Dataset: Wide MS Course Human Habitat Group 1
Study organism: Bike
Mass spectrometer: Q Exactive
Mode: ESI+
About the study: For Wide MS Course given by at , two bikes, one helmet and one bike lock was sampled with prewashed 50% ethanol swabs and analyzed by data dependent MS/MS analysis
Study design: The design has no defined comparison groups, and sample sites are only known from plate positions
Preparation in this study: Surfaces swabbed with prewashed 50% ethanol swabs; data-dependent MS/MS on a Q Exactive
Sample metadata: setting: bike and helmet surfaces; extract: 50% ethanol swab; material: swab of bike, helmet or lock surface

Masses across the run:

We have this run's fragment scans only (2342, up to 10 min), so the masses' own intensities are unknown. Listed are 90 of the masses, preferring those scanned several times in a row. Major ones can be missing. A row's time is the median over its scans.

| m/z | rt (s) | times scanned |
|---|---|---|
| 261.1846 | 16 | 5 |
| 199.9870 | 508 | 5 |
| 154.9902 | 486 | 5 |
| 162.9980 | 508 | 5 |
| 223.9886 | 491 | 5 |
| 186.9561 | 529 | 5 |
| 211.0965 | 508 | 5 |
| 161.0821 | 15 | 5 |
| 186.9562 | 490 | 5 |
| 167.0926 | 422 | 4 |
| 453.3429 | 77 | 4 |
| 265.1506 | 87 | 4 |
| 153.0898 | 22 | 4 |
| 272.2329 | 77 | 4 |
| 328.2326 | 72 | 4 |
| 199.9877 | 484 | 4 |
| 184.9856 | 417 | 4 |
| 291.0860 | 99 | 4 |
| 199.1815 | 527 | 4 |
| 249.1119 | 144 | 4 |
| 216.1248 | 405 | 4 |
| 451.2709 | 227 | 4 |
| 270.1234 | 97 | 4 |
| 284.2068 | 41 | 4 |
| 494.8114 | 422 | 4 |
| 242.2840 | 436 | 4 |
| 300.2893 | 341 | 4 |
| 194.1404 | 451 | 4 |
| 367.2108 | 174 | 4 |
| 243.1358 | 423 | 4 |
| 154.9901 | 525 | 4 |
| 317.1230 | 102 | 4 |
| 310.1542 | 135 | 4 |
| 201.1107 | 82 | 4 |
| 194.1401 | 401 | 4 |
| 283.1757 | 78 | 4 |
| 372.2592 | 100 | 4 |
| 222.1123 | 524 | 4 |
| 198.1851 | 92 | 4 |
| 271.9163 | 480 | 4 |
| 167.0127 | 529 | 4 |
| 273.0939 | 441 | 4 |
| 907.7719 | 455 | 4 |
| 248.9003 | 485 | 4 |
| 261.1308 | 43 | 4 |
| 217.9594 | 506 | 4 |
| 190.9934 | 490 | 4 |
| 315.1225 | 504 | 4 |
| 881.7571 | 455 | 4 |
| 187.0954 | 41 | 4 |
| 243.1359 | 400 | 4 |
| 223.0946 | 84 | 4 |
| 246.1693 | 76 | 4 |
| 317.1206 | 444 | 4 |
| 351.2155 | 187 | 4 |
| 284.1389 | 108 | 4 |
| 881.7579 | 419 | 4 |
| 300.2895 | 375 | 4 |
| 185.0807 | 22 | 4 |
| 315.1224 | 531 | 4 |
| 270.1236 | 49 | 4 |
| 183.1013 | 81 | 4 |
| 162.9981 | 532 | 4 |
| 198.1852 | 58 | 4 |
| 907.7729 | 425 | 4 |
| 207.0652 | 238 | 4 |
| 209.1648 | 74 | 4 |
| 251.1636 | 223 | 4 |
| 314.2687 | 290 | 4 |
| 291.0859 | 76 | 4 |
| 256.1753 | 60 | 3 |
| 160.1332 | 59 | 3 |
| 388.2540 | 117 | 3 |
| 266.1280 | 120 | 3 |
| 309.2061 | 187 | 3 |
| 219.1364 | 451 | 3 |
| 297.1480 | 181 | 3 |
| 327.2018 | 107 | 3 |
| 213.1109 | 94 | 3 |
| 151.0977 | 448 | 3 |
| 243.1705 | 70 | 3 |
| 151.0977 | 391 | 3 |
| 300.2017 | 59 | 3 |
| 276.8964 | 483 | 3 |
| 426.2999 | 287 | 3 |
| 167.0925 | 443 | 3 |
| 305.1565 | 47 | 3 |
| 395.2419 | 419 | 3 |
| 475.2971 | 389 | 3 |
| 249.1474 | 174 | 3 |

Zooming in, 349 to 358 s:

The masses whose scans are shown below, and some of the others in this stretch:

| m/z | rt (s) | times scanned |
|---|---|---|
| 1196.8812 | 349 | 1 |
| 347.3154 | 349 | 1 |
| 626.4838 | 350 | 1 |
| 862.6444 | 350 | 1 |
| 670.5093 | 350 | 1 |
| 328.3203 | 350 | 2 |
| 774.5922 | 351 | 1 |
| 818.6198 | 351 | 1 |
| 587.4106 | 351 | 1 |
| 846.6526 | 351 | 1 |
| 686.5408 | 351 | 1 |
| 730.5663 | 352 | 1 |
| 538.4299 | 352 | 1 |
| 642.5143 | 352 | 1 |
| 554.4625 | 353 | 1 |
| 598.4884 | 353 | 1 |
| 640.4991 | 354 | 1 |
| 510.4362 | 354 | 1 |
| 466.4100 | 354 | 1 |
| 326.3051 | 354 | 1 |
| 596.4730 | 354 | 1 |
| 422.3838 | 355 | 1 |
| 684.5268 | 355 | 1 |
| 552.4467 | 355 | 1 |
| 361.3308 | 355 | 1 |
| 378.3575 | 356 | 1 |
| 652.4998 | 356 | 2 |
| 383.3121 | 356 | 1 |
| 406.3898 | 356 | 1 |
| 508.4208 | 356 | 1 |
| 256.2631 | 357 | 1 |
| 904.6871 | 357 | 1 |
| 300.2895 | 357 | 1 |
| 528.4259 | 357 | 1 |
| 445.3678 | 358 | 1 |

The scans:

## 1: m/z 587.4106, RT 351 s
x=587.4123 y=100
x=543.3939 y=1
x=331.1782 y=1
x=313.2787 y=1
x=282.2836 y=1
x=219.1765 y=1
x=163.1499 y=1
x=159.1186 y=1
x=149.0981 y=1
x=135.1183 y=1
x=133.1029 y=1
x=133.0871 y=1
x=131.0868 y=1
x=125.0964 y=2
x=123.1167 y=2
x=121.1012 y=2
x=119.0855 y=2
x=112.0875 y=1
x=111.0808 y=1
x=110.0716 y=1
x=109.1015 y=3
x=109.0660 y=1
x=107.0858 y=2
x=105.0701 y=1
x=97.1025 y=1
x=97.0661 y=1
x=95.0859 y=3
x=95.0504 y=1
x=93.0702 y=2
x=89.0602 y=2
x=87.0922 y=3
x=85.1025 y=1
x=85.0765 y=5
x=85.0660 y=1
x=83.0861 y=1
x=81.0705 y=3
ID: Low-mass fragments fit 125.0964 C8H13O+, 123.1167 C9H15+, 119.0855 C9H11+, 111.0808 C7H11O+, 110.0716 C5H8N3+, 109.1015 C8H13+, 107.0858 C8H11+, 105.0701 C8H9+, 95.0859 C7H11+, 93.0702 C7H9+, 89.0602 C4H9O2+, 87.0922 C4H11N2+, 85.0765 C4H9N2+, 83.0861 C6H11+, 81.0705 C6H9+. Commonly read as 110.0716 (histidine immonium), 89.0602 (polyethylene glycol unit), though other structures fit. No formula scored well. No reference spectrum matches.

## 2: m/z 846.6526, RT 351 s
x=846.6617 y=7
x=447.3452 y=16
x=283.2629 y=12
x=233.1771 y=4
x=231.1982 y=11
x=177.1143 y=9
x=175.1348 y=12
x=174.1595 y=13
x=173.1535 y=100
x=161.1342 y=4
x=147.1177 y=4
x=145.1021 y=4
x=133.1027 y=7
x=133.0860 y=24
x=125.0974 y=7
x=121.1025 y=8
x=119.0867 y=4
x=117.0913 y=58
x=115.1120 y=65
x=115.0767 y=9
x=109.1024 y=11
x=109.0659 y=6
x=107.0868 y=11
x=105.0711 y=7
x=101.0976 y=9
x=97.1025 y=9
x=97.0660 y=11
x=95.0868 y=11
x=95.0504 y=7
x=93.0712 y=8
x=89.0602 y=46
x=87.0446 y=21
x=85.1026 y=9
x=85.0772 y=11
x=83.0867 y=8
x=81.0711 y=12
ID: Likely formula C43H88O14 ([M+NH4]+, ion C43H92NO14+). Estimated probability 0.74. Likely class: Organooxygen compounds.
Fragment ions: 87.0446 C4H7O2+ | 89.0602 C4H9O2+ | 115.1120 C7H15O+ | 117.0913 C6H13O2+ | 133.0860 C6H13O3+ | 145.1021 C11H13+ | 147.1177 C11H15+ | 173.1535 C10H21O2+ | 175.1348 C12H17N+• | 231.1982 C16H25N+• | 283.2629 C18H35O2+ | 846.6617 precursor
Candidates for C43H88O14 [M+NH4]+, with the chance of each: CCCCOC(C)COC(C)COC(C)COC(C)COC(C)COC(C)COC(C)COC(C)COC(C)COC(C)COC(C)COC(C)COC(C)CO, p=5% | CCCCOCC(C)OCC(C)OCC(C)OCC(C)OCC(C)OCC(C)OCC(C)OCC(C)OCC(C)OCC(C)OCC(C)OCC(C)OCC(C)O (in silico), p=4% | CCCCOCCCOCCCOCCCOCCCOCCCOCCCOCCCOCCCOCCCOCCCOCCCOCCCOCCCO, p=3% | not listed, p=88%

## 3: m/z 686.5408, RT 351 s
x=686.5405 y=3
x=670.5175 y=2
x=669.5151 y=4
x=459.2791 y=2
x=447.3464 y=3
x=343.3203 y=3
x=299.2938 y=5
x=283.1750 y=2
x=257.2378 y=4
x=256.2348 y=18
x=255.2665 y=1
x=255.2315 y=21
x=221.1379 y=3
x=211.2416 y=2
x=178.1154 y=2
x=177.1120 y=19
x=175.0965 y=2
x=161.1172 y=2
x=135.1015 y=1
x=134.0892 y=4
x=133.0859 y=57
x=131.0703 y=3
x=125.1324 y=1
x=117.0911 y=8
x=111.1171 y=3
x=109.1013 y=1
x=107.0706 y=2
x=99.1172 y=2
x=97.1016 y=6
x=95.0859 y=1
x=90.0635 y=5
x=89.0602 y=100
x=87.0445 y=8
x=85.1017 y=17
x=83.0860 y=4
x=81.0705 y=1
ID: [M+NH4]+ of C35H72O11; a weak lead is CCCCCCCCCCCCCCCOCCOCCOCCOCCOCCOCCOCCOCCOCCOCCO or something close to it. Estimated probability 0.52.
Fragment ions: 83.0860 C6H11+ | 85.1017 C6H13+ | 87.0445 C4H7O2+ | 89.0602 C4H9O2+ | 97.1016 C7H13+ | 117.0911 C6H13O2+ | 133.0859 C6H13O3+ | 177.1120 C8H17O4+ | 255.2315 C16H31O2+ | 299.2938 C19H39O2+ | 686.5405 precursor
Candidates for C35H72O11 [M+NH4]+, with the chance of each: CCCCCCCCCCCCCCCOCCOCCOCCOCCOCCOCCOCCOCCOCCOCCO, p=36% | not listed, p=64%

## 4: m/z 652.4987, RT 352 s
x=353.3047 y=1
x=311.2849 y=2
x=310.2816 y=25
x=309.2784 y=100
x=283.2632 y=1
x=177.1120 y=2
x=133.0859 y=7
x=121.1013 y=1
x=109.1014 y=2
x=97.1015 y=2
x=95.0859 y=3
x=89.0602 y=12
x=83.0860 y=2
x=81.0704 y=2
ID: [M+NH4]+ of C34H66O10; a weak lead is CCCCCCCCC=CCCCCCCCC(=O)OCCOCCOCCOCCOCCOCCOCCOCCO or something close to it. Estimated probability 0.59. Likely class: Fatty Acyls.
Fragment ions: 309.2784 C20H37O2+

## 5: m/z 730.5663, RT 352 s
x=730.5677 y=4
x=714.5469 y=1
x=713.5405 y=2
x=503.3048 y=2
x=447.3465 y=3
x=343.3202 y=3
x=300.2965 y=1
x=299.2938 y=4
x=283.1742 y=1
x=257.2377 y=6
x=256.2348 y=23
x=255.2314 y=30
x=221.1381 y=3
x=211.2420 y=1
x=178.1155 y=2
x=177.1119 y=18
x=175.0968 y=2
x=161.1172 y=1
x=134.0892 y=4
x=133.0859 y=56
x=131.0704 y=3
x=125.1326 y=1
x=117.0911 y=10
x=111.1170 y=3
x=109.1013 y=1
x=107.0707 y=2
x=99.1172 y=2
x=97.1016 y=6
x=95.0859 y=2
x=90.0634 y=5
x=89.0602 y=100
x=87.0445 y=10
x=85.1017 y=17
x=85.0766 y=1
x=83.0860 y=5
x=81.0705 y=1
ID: [M+NH4]+ of C37H76O12; a weak lead is CCCCCCCCCCCCCCCOCCOCCOCCOCCOCCOCCOCCOCCOCCOCCOCCO or something close to it. Estimated probability 0.52.
Fragment ions: 83.0860 C6H11+ | 85.1017 C6H13+ | 87.0445 C4H7O2+ | 89.0602 C4H9O2+ | 97.1016 C7H13+ | 117.0911 C6H13O2+ | 133.0859 C6H13O3+ | 177.1119 C8H17O4+ | 255.2314 C16H31O2+ | 299.2938 C19H39O2+ | 730.5677 precursor
Candidates for C37H76O12 [M+NH4]+, with the chance of each: CCCCCCCCCCCCCCCOCCOCCOCCOCCOCCOCCOCCOCCOCCOCCOCCO, p=41% | not listed, p=59%

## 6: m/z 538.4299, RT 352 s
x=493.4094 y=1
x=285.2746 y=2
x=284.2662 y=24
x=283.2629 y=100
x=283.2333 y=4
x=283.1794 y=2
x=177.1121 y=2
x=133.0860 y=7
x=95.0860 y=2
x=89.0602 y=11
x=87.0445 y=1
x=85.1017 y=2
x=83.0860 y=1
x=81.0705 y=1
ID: Likely CCCCCCCCCCCCCCCC(=O)OCCOCCOCCOCCOCCOCCO or a close isomer (C28H56O8, [M+NH4]+). Estimated probability 0.71. Likely class: Fatty Acyls.
Fragment ions: 283.2629 C18H35O2+

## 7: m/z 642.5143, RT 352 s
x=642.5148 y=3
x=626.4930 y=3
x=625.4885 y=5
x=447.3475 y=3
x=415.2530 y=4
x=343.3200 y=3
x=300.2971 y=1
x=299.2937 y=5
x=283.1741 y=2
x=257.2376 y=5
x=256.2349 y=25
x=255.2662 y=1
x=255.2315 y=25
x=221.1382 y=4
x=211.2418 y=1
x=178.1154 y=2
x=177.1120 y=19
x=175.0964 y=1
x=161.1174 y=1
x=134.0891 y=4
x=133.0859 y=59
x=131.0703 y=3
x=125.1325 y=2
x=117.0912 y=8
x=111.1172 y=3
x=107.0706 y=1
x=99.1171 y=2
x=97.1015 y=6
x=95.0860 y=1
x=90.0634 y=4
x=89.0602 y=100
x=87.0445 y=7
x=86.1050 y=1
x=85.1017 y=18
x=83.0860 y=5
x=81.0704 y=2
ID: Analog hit: Polidocanol | CCCCCCCCCCCCOCCOCCOCCOCCOCCOCCOCCOCCOCCO | [M+NH4]+ | delta +42.0470 | +C3H6. (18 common, 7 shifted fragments) Likely C33H68O10, observed as [M+NH4]+. The formula is firmer than the structure.
Fragment ions: 83.0860 C6H11+ | 85.1017 C6H13+ | 87.0445 C4H7O2+ | 89.0602 C4H9O2+ | 97.1015 C7H13+ | 99.1171 C7H15+ | 107.0706 C4H11O3+ | 111.1172 C8H15+ | 117.0912 C6H13O2+ | 125.1325 C9H17+ | 131.0703 C6H11O3+ | 133.0859 C6H13O3+ | 161.1174 C8H17O3+ | 175.0964 C8H15O4+ | 177.1120 C8H17O4+ | 211.2418 C15H31+ | 221.1382 C10H21O5+ | 283.1741 C12H27O7+ | 299.2937 C19H39O2+ | 343.3200 C21H43O3+ | 415.2530 C18H39O10+ | 625.4885 C33H69O10+ | 642.5148 precursor

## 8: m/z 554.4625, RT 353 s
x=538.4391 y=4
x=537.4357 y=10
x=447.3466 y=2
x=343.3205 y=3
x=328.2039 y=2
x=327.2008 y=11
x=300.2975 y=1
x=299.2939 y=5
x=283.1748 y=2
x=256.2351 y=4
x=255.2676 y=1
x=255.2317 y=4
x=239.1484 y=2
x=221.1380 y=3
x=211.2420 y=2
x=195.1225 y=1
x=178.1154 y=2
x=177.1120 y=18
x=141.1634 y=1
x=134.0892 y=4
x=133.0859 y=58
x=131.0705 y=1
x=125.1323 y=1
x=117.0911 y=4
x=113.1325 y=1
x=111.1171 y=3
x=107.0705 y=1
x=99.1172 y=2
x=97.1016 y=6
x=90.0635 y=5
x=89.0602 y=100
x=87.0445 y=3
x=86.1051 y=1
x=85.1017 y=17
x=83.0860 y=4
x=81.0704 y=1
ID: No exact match. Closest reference: Polidocanol, CCCCCCCCCCCCOCCOCCOCCOCCOCCOCCOCCOCCOCCO ([M+NH4]+ 600.4681), shifted by -46.0055 (-CH2O2). 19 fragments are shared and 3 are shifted. Likely C29H60O8, observed as [M+NH4]+. The link is tentative.
Fragment ions: 83.0860 C6H11+ | 85.1017 C6H13+ | 87.0445 C4H7O2+ | 97.1016 C7H13+ | 99.1172 C7H15+ | 107.0705 C4H11O3+ | 111.1171 C8H15+ | 113.1325 C8H17+ | 117.0911 C6H13O2+ | 125.1323 C9H17+ | 131.0705 C6H11O3+ | 195.1225 C8H19O5+ | 211.2420 C15H31+ | 239.1484 C10H23O6+ | 255.2676 C17H35O+ | 283.1748 C12H27O7+ | 327.2008 C14H31O8+ | 537.4357 C29H61O8+

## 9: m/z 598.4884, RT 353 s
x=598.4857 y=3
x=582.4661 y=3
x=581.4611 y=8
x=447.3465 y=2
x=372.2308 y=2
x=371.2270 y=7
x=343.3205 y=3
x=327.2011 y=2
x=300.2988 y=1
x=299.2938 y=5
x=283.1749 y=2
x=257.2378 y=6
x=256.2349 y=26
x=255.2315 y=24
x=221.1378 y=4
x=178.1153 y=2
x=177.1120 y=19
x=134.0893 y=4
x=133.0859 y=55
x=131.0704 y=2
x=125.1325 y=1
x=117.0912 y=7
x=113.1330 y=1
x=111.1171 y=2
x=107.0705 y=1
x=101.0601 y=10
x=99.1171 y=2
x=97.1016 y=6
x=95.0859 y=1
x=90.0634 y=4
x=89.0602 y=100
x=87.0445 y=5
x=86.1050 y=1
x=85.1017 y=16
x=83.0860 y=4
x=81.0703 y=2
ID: [M+NH4]+ of C31H64O9; a weak lead is CCCCCCCCCCCCCCCOCCOCCOCCOCCOCCOCCOCCOCCO or something close to it. Estimated probability 0.66. Likely class: Organooxygen compounds.
Fragment ions: 83.0860 C6H11+ | 85.1017 C6H13+ | 87.0445 C4H7O2+ | 97.1016 C7H13+ | 101.0601 C5H9O2+ | 117.0912 C6H13O2+ | 255.2315 C16H31O2+ | 299.2938 C19H39O2+ | 371.2270 C16H35O9+ | 581.4611 C31H65O9+ | 598.4857 precursor

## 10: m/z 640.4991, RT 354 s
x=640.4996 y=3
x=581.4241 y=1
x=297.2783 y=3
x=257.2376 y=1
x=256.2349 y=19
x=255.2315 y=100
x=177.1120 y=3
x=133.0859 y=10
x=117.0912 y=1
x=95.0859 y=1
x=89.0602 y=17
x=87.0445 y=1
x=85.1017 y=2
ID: Ion formula probably C33H70NO10+. Another ion of the same compound would help confirm this. Estimated probability 0.61.
Fragment ions: 89.0602 C4H9O2+ | 133.0859 C6H13O3+ | 255.2315 C16H31O2+ | 640.4996 precursor

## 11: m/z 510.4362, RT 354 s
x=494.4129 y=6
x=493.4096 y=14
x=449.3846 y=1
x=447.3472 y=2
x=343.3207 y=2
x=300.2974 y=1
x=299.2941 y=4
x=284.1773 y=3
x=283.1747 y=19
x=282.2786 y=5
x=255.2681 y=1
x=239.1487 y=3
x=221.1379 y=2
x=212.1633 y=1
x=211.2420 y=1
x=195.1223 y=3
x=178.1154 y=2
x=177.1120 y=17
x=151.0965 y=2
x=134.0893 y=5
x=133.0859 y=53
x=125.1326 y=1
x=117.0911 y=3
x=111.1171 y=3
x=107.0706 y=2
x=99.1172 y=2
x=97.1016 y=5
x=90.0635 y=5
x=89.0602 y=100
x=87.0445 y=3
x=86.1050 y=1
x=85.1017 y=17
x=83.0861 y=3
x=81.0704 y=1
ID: [M+NH4]+ of C27H56O7; a weak lead is CCCCCCCCCCCCCCCOCCOCCOCCOCCOCCOCCO or something close to it. Estimated probability 0.51. Likely class: Organooxygen compounds.
Fragment ions: 85.1017 C6H13+ | 97.1016 C7H13+ | 283.1747 C12H27O7+ | 493.4096 C27H57O7+

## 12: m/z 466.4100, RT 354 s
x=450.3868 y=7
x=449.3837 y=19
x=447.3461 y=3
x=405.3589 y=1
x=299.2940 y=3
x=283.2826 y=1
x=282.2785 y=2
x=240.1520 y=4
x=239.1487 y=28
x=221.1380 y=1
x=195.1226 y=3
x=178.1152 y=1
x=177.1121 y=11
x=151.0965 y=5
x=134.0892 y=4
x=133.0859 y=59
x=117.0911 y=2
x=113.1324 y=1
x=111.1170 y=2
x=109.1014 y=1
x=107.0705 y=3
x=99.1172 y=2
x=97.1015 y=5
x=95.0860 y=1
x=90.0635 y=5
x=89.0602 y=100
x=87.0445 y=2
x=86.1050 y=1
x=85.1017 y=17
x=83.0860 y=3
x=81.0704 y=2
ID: [M+NH4]+ of C25H52O6; a weak lead is CCCCCCCCCCCCCCCOCCOCCOCCOCCOCCO or something close to it. Estimated probability 0.54. Likely class: Organooxygen compounds.
Fragment ions: 85.1017 C6H13+ | 97.1015 C7H13+ | 151.0965 C6H15O4+ | 239.1487 C10H23O6+ | 449.3837 C25H53O6+

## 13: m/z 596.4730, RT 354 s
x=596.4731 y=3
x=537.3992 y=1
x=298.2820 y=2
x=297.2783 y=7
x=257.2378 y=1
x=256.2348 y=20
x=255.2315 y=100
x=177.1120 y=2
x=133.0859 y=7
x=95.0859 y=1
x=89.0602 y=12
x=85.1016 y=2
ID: Ion formula probably C31H66NO9+. Another ion of the same compound would help confirm this. Estimated probability 0.60.
Fragment ions: 255.2315 C16H31O2+ | 297.2783 C19H37O2+ | 596.4731 precursor

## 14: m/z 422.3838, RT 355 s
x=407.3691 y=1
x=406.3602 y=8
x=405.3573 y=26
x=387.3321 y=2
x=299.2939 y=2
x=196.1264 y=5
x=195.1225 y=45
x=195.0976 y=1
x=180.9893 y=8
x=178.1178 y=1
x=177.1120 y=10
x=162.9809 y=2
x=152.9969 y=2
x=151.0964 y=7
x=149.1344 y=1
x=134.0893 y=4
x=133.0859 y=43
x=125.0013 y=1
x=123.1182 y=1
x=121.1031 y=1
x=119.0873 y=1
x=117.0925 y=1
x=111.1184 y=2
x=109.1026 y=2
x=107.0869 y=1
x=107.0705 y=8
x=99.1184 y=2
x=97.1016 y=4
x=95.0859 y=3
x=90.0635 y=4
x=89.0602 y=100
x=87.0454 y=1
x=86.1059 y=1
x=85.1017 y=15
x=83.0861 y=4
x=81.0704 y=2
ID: [M+NH4]+ of C23H48O5; a weak lead is 2-[2-[2-(2-pentadecoxyethoxy)ethoxy]ethoxy]ethanol, CCCCCCCCCCCCCCCOCCOCCOCCOCCO or something close to it. Estimated probability 0.53. Likely class: Organooxygen compounds.
Fragment ions: 85.1017 C6H13+ | 97.1016 C7H13+ | 107.0705 C4H11O3+ | 151.0964 C6H15O4+ | 195.1225 C8H19O5+ | 405.3573 C23H49O5+

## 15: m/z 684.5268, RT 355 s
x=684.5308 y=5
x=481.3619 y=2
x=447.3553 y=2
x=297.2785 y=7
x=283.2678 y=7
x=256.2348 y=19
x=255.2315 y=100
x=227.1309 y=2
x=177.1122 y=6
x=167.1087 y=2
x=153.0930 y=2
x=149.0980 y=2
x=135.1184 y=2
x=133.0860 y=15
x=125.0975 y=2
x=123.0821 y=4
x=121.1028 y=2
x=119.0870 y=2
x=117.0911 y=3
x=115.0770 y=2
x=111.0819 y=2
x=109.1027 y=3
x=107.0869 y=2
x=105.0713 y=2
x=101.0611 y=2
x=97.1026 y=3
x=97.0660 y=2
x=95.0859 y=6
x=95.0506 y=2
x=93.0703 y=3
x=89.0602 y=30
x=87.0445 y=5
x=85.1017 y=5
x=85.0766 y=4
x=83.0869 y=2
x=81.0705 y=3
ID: Low-mass fragments fit 133.0860 C6H13O3+, 95.0859 C7H11+, 89.0602 C4H9O2+. Commonly read as 133.0860 (polyethylene glycol unit), 89.0602 (polyethylene glycol unit), though other structures fit. No formula scored well. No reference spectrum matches.

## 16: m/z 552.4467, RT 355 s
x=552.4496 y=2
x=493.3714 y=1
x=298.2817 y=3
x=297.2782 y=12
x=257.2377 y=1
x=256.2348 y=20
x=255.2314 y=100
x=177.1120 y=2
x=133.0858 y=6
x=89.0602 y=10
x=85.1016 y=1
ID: Ion formula probably C29H62NO8+. Another ion of the same compound would help confirm this. Estimated probability 0.59.
Fragment ions: 255.2314 C16H31O2+ | 297.2782 C19H37O2+ | 552.4496 precursor

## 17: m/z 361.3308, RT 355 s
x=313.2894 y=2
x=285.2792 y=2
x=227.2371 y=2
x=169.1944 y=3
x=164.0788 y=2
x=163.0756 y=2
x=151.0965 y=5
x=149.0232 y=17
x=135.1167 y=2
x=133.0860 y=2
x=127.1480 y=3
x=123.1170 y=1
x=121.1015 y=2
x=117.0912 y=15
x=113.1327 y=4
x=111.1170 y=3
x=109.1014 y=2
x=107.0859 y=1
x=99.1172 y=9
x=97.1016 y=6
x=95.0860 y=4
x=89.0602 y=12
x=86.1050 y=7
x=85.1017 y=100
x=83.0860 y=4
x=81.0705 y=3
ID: Likely formula C21H44O4 ([M+H]+, ion C21H45O4+). Estimated probability 0.95.
Fragment ions: 83.0860 C6H11+ | 85.1017 C6H13+ | 95.0860 C7H11+ | 97.1016 C7H13+ | 99.1172 C7H15+ | 117.0912 C6H13O2+ | 151.0965 C6H15O4+
Candidates for C21H44O4 [M+H]+, with the chance of each: 2-[2-(2-pentadecoxyethoxy)ethoxy]ethanol, CCCCCCCCCCCCCCCOCCOCCOCCO, p=16% | 1-[1-(1-dodecoxypropan-2-yloxy)propan-2-yloxy]propan-2-ol, CCCCCCCCCCCCOCC(C)OCC(C)OCC(C)O, p=3% | not listed, p=81%

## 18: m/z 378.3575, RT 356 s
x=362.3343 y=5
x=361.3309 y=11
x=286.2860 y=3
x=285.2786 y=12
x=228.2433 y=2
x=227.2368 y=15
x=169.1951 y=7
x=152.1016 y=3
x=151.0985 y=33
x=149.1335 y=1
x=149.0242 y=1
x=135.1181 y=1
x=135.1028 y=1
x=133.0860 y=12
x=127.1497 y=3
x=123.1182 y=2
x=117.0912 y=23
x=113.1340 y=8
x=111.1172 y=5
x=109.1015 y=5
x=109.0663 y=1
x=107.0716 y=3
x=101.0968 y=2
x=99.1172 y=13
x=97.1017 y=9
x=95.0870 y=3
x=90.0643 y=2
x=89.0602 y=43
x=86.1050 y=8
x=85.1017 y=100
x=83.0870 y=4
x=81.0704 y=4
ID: Elutes with scan 17, and together they fit one molecule, C21H44O4, as [M+H]+ there and [M+NH4]+ here. [M+NH4]+ of C21H44O4; a weak lead is 1-[1-(1-dodecoxypropan-2-yloxy)propan-2-yloxy]propan-2-ol, CCCCCCCCCCCCOCC(C)OCC(C)OCC(C)O or something close to it. Estimated probability 0.56. Likely class: Organooxygen compounds.
Fragment ions: 85.1017 C6H13+ | 97.1017 C7H13+ | 99.1172 C7H15+ | 109.1015 C8H13+ | 111.1172 C8H15+ | 117.0912 C6H13O2+ | 169.1951 C12H25+ | 285.2786 C18H37O2+ | 361.3309 C21H45O4+

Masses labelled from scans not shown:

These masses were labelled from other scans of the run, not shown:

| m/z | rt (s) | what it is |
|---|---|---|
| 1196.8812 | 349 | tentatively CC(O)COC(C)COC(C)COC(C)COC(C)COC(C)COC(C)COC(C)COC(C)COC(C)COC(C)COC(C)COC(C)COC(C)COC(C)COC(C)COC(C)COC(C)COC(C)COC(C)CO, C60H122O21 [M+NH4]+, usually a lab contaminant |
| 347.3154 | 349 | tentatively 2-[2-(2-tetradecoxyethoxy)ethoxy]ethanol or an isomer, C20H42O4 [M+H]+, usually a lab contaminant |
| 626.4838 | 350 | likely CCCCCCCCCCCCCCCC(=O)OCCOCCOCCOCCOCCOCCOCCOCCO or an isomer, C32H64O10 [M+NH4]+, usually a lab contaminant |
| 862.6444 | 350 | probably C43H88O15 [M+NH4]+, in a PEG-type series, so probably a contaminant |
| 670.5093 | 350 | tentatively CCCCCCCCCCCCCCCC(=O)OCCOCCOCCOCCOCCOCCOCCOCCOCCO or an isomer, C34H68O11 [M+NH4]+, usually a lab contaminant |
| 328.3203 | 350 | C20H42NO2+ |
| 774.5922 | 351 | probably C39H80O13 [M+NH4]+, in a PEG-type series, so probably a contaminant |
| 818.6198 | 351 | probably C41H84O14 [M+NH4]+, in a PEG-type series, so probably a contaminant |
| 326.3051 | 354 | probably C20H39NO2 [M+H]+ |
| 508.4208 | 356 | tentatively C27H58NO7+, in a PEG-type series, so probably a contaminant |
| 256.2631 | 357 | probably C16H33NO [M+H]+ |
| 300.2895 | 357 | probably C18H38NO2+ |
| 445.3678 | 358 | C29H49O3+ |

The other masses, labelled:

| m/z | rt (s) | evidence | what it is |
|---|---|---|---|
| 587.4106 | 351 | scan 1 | unlabelled |
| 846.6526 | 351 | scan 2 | probably C43H88O14 [M+NH4]+ |
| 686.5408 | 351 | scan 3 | tentatively CCCCCCCCCCCCCCCOCCOCCOCCOCCOCCOCCOCCOCCOCCOCCO or an isomer, C35H72O11 [M+NH4]+, usually a lab contaminant |
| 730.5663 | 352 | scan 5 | tentatively CCCCCCCCCCCCCCCOCCOCCOCCOCCOCCOCCOCCOCCOCCOCCOCCO or an isomer, C37H76O12 [M+NH4]+, usually a lab contaminant |
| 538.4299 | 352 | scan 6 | likely CCCCCCCCCCCCCCCC(=O)OCCOCCOCCOCCOCCOCCO or an isomer, C28H56O8 [M+NH4]+, usually a lab contaminant |
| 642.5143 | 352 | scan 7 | probably C33H68O10 [M+NH4]+, in a PEG-type series, so probably a contaminant |
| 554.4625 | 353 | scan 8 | probably C29H60O8 [M+NH4]+, in a PEG-type series, so probably a contaminant |
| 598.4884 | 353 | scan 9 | tentatively CCCCCCCCCCCCCCCOCCOCCOCCOCCOCCOCCOCCOCCO or an isomer, C31H64O9 [M+NH4]+, usually a lab contaminant |
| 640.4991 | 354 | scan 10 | tentatively C33H70NO10+, in a PEG-type series, so probably a contaminant |
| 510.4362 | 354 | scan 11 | tentatively CCCCCCCCCCCCCCCOCCOCCOCCOCCOCCOCCO or an isomer, C27H56O7 [M+NH4]+, usually a lab contaminant |
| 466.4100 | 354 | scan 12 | tentatively CCCCCCCCCCCCCCCOCCOCCOCCOCCOCCO or an isomer, C25H52O6 [M+NH4]+, usually a lab contaminant |
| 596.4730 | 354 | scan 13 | tentatively C31H66NO9+, in a PEG-type series, so probably a contaminant |
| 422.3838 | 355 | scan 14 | tentatively 2-[2-[2-(2-pentadecoxyethoxy)ethoxy]ethoxy]ethanol or an isomer, C23H48O5 [M+NH4]+, usually a lab contaminant |
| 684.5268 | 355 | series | likely an ethoxylated polymer, one of a series 44.026 Da apart in neutral mass |
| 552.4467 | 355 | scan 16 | tentatively C29H62NO8+, in a PEG-type series, so probably a contaminant |
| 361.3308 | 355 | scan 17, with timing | probably [M+H]+ of the molecule that gives 378.3575 (C21H44O4), usually a lab contaminant |
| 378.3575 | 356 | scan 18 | tentatively 1-[1-(1-dodecoxypropan-2-yloxy)propan-2-yloxy]propan-2-ol or an isomer, C21H44O4 [M+NH4]+, usually a lab contaminant |
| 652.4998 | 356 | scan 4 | tentatively CCCCCCCCC=CCCCCCCCC(=O)OCCOCCOCCOCCOCCOCCOCCOCCO or an isomer, C34H66O10 [M+NH4]+, usually a lab contaminant |
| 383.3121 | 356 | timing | probably [M+Na]+ of the molecule that gives 378.3575 (C21H44O4), usually a lab contaminant |
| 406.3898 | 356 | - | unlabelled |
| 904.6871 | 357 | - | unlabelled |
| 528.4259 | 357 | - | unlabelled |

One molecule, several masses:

- At 356 s, 3 masses probably come from one molecule, tentatively 1-[1-(1-dodecoxypropan-2-yloxy)propan-2-yloxy]propan-2-ol or an isomer (C21H44O4), usually a lab contaminant: 378.3575 [M+NH4]+, 361.3308 [M+H]+ and 383.3121 [M+Na]+.